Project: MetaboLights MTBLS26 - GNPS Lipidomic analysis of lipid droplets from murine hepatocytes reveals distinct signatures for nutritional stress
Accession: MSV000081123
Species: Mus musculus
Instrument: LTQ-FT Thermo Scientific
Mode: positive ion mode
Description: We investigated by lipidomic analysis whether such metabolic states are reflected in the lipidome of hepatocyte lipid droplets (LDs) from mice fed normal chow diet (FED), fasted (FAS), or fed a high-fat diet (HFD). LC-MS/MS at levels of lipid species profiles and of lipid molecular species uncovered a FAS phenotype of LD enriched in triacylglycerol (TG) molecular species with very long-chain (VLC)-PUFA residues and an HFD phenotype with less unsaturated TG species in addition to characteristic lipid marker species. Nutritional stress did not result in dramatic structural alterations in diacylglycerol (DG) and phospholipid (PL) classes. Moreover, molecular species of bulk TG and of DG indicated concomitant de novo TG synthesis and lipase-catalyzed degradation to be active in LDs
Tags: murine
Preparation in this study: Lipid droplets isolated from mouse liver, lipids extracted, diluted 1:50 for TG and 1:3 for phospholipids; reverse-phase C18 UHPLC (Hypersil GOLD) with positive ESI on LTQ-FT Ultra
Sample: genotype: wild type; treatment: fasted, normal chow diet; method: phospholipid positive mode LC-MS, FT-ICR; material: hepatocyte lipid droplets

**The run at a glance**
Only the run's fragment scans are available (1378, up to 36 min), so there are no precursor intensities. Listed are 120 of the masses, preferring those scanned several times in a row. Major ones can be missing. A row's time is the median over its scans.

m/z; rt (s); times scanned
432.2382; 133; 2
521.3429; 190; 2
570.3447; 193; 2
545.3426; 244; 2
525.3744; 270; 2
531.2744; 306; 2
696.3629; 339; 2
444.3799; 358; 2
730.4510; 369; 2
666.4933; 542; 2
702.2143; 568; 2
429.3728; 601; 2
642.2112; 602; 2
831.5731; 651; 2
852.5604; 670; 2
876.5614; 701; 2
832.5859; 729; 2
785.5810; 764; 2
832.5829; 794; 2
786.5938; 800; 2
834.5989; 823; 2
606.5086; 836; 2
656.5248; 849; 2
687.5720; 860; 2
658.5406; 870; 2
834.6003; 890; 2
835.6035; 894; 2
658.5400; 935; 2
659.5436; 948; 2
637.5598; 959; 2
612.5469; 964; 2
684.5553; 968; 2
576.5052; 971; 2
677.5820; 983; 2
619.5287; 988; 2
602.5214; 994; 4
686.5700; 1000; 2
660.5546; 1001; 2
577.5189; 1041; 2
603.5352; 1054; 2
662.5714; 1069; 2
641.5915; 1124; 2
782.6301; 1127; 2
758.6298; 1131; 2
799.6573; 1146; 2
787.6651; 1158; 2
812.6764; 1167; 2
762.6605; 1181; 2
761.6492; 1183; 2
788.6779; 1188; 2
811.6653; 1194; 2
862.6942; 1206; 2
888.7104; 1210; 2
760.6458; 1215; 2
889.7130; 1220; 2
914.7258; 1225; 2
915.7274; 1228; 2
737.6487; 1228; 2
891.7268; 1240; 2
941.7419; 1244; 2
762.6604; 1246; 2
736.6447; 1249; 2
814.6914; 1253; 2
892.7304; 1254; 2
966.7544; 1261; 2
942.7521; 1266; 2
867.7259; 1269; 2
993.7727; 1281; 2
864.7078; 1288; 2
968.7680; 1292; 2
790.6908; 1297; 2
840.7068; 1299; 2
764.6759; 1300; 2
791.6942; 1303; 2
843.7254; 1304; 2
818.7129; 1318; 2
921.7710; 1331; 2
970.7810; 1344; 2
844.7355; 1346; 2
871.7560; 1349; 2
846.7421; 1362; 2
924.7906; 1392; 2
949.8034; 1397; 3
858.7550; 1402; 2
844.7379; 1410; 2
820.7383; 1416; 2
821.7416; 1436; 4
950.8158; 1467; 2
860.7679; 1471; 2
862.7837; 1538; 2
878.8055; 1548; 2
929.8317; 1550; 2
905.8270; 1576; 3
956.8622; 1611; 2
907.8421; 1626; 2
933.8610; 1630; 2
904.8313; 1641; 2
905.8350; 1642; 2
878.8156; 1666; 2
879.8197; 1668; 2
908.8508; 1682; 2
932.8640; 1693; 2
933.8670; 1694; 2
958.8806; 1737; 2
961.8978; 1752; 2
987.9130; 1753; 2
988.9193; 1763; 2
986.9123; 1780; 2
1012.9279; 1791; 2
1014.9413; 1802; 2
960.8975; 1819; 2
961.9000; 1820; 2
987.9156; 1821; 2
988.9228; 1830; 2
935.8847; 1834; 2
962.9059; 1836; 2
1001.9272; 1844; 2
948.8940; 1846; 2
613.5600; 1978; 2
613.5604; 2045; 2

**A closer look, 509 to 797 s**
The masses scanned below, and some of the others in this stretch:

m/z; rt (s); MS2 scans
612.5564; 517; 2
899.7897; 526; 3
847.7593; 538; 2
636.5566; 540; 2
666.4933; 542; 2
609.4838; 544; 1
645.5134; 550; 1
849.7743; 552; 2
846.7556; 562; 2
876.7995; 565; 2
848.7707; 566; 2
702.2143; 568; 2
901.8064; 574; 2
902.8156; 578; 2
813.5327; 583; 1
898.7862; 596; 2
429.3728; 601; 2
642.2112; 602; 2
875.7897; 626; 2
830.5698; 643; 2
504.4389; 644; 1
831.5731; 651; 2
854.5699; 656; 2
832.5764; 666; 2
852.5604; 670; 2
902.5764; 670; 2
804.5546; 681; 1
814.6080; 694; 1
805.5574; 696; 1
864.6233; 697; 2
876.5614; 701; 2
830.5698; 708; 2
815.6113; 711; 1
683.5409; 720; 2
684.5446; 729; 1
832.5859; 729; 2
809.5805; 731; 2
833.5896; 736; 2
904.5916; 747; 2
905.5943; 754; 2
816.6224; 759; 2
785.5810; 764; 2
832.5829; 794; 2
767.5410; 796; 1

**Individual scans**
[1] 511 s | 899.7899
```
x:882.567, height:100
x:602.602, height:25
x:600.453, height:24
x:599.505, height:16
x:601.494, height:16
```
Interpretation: Ion formula probably C57H104NO6+. The selected precursor is its M+1 isotope peak.

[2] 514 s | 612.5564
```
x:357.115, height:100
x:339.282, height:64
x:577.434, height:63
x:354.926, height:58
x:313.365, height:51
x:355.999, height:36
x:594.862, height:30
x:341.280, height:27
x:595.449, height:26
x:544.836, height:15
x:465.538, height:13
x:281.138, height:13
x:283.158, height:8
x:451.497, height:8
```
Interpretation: Ion formula probably C37H74NO5+. This scan alone may not settle the call. Some main peaks are unassigned, so the spectrum may be mixed.

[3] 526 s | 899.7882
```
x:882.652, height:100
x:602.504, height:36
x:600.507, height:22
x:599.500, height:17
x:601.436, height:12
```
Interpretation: Ion formula probably C57H104NO6+. The selected precursor is its M+1 isotope peak.

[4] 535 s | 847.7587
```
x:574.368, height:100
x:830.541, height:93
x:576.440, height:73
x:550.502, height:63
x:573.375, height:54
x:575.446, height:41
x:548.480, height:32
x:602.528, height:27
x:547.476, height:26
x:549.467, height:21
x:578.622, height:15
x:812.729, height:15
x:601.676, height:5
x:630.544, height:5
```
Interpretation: Ion formula probably C53H100NO6+. The selected precursor is its M+1 isotope peak.

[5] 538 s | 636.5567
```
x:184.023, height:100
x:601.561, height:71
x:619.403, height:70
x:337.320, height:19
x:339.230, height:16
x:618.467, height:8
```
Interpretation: Ion formula probably C39H74NO5+. This scan alone may not settle the call. Some main peaks are unassigned, so the spectrum may be mixed.

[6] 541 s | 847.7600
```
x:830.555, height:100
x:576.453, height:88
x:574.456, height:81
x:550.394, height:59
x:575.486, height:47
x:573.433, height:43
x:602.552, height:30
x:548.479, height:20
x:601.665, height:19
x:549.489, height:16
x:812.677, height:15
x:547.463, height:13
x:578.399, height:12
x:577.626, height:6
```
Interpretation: Ion formula probably C53H100NO6+. The selected precursor is its M+1 isotope peak.

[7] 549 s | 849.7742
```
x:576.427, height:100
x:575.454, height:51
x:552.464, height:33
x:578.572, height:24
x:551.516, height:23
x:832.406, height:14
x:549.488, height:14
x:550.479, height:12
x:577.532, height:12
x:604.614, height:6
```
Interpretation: Ion formula probably C53H102NO6+. The selected precursor is its M+1 isotope peak.

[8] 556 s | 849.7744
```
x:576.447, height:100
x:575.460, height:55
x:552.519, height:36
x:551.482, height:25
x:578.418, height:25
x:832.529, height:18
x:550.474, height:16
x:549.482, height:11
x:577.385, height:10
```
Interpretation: Ion formula probably C53H102NO6+. The selected precursor is its M+1 isotope peak.

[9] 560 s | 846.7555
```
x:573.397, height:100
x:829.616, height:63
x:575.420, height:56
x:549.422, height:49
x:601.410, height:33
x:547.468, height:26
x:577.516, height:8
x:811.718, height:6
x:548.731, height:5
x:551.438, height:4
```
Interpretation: Ion formula probably C53H100NO6+. Some main peaks are unassigned, so the spectrum may be mixed.

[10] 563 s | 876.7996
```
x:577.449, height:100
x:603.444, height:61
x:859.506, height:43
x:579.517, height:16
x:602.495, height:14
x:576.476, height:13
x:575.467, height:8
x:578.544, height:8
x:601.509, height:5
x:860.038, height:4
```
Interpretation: Ion formula probably C55H106NO6+. This scan alone may not settle the call. Some main peaks are unassigned, so the spectrum may be mixed.

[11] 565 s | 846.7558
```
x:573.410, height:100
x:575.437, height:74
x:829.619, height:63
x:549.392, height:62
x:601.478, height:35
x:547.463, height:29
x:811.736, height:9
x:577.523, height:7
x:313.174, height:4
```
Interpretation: Ion formula probably C53H100NO6+. Some main peaks are unassigned, so the spectrum may be mixed.

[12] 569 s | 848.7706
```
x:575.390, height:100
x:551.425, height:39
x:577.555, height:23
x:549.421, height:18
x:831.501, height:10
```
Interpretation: Ion formula probably C53H102NO6+. Some main peaks are unassigned, so the spectrum may be mixed.

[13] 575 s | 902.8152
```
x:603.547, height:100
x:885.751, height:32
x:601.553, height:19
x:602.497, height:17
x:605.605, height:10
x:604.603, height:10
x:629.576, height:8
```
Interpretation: Ion formula C57H108NO6+; adduct and structure open. (p = 1.00). Likely class: Glycerolipids.
Fragment ions:
- 601.553 C40H73O3+
- 604.603 C40H78NO2+
- 629.576 C38H77O6+

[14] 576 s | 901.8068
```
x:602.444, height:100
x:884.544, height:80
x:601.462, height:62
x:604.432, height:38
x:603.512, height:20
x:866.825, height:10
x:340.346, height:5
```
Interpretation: Ion formula probably C57H106NO6+. The selected precursor is its M+1 isotope peak.

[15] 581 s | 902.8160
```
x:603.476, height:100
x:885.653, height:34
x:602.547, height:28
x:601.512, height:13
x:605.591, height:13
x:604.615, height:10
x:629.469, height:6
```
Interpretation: Ion formula probably C57H108NO6+. Some main peaks are unassigned, so the spectrum may be mixed.

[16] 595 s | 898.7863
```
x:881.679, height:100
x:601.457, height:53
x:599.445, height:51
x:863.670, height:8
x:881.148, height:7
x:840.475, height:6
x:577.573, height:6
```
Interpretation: Ion formula probably C57H104NO6+. This scan alone may not settle the call. Some main peaks are unassigned, so the spectrum may be mixed.

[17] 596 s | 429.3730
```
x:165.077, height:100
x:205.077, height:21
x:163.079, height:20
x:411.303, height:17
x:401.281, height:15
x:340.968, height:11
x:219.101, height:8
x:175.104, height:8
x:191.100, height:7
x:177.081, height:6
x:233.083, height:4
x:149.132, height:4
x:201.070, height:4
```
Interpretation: Ion formula probably C29H49O2+. This scan alone may not settle the call. Some main peaks are unassigned, so the spectrum may be mixed.

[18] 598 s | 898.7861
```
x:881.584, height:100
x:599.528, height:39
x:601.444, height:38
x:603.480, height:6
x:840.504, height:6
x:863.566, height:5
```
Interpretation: Ion formula probably C57H104NO6+. Some main peaks are unassigned, so the spectrum may be mixed.

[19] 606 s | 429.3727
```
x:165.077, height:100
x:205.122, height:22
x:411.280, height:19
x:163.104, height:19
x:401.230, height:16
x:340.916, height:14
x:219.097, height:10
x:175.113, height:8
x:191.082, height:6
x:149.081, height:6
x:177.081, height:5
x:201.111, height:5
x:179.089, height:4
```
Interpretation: Ion formula probably C29H49O2+. This scan alone may not settle the call. Some main peaks are unassigned, so the spectrum may be mixed.

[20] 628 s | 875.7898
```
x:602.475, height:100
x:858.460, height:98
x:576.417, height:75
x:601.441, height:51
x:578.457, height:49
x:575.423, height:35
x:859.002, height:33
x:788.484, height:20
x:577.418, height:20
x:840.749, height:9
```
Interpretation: Ion formula probably C55H104NO6+. The selected precursor is its M+1 isotope peak.

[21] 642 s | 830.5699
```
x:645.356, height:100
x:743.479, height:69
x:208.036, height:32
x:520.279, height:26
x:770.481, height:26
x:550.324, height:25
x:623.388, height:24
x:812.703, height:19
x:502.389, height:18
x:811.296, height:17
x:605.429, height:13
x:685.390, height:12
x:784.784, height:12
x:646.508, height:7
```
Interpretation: Tentatively the lipid PC O-38:6;O (C46H82NO8P, [M+Na]+). (p = 0.57).
Fragment ions:
- 645.356 C34H55NaO8P+ loss of C12H27N

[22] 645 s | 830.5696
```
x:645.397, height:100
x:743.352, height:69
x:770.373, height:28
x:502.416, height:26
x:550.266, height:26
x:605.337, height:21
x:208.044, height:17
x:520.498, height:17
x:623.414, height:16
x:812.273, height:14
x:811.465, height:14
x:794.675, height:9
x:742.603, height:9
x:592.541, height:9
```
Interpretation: Ion formula probably C46H82NNaO8P+. Some main peaks are unassigned, so the spectrum may be mixed.

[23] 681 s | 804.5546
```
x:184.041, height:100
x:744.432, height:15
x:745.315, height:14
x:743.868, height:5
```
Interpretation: Tentatively the lipid PC 38:7 (C46H79NO8P, [M]+). (p = 0.55).
Fragment ions:
- 184.041 C11H6NO2+

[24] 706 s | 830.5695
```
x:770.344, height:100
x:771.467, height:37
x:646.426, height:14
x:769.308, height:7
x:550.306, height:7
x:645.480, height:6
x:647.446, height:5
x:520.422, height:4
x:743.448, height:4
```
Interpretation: Ion formula probably C48H81NO8P+. This scan alone may not settle the call. Some main peaks are unassigned, so the spectrum may be mixed.

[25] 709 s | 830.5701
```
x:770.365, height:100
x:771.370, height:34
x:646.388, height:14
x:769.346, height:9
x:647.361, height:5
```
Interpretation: Ion formula probably C48H81NO8P+. This scan alone may not settle the call. Some main peaks are unassigned, so the spectrum may be mixed.

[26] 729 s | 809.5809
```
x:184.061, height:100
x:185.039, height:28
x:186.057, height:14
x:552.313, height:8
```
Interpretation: C45H82N2O8P+; most likely C45H78NO8P as [M+NH4]+. No structure assigned. This scan alone may not settle the call. (p = 0.70).
Fragment ions:
- 184.061 C8H10NO4+
- 186.057 C11H8NO2+
- 552.313 C29H47NO7P+

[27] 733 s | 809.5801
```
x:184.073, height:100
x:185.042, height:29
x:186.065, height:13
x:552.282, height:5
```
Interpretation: C45H82N2O8P+; most likely C45H78NO8P as [M+NH4]+. No structure assigned. (p = 0.75).
Fragment ions:
- 184.073 C5H15NO4P+

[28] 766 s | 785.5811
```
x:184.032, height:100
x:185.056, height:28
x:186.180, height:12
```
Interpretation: Ion formula probably C43H82N2O8P+. This scan alone may not settle the call. (p = 0.70)

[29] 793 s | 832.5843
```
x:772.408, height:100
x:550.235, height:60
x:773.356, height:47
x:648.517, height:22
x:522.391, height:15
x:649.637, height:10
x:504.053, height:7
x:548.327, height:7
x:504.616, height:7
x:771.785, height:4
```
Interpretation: Ion formula probably C46H84NNaO8P+. This ion alone may not settle the call. Some main peaks are unassigned, so the spectrum may be mixed.

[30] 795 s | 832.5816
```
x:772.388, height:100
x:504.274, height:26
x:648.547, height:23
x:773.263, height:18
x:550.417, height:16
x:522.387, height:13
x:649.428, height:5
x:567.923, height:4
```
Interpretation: Ion formula probably C46H84NNaO8P+. This ion alone may not settle the call. Some main peaks are unassigned, so the spectrum may be mixed.

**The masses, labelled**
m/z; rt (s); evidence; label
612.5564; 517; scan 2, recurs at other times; tentatively C37H74NO5+ (the spectrum may be mixed) (perhaps background, or a peak's tail)
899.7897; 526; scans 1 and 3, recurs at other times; perhaps an isotope peak of C57H104NO6+ (perhaps background, or a peak's tail)
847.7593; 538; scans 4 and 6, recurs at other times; perhaps an isotope peak of C53H100NO6+ (perhaps background, or a peak's tail)
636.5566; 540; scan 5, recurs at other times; tentatively C39H74NO5+ (the spectrum may be mixed) (perhaps background, or a peak's tail)
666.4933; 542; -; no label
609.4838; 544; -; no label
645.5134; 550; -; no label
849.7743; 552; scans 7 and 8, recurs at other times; perhaps an isotope peak of C53H102NO6+ (perhaps background, or a peak's tail)
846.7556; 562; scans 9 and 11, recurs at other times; tentatively C53H100NO6+ (the spectrum may be mixed) (perhaps background, or a peak's tail)
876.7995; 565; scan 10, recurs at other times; tentatively C55H106NO6+ (the spectrum may be mixed) (perhaps background, or a peak's tail)
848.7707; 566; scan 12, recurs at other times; tentatively C53H102NO6+ (the spectrum may be mixed) (perhaps background, or a peak's tail)
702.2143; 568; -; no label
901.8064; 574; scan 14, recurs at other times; perhaps an isotope peak of C57H106NO6+ (perhaps background, or a peak's tail)
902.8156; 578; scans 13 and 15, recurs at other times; C57H108NO6+ (perhaps background, or a peak's tail)
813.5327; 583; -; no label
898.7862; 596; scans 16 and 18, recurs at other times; tentatively C57H104NO6+ (the spectrum may be mixed) (perhaps background, or a peak's tail)
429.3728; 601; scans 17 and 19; tentatively C29H49O2+ (the spectrum may be mixed)
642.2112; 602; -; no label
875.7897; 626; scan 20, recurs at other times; perhaps an isotope peak of C55H104NO6+ (perhaps background, or a peak's tail)
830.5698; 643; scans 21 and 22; tentatively PC O-38:6;O, C46H82NO8P [M+Na]+
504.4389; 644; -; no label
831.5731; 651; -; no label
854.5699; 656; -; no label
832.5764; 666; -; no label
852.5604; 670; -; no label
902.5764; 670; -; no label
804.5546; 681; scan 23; tentatively PC 38:7, C46H79NO8P [M]+
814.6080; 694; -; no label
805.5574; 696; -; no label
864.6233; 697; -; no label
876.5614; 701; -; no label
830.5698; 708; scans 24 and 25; tentatively C48H81NO8P+ (the spectrum may be mixed)
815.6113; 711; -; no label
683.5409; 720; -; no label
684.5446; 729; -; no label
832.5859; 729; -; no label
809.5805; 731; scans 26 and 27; probably C45H78NO8P [M+NH4]+
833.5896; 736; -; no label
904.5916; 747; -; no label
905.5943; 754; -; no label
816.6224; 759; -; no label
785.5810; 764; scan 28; tentatively C43H82N2O8P+
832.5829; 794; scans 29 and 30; tentatively C46H84NNaO8P+ (the spectrum may be mixed)
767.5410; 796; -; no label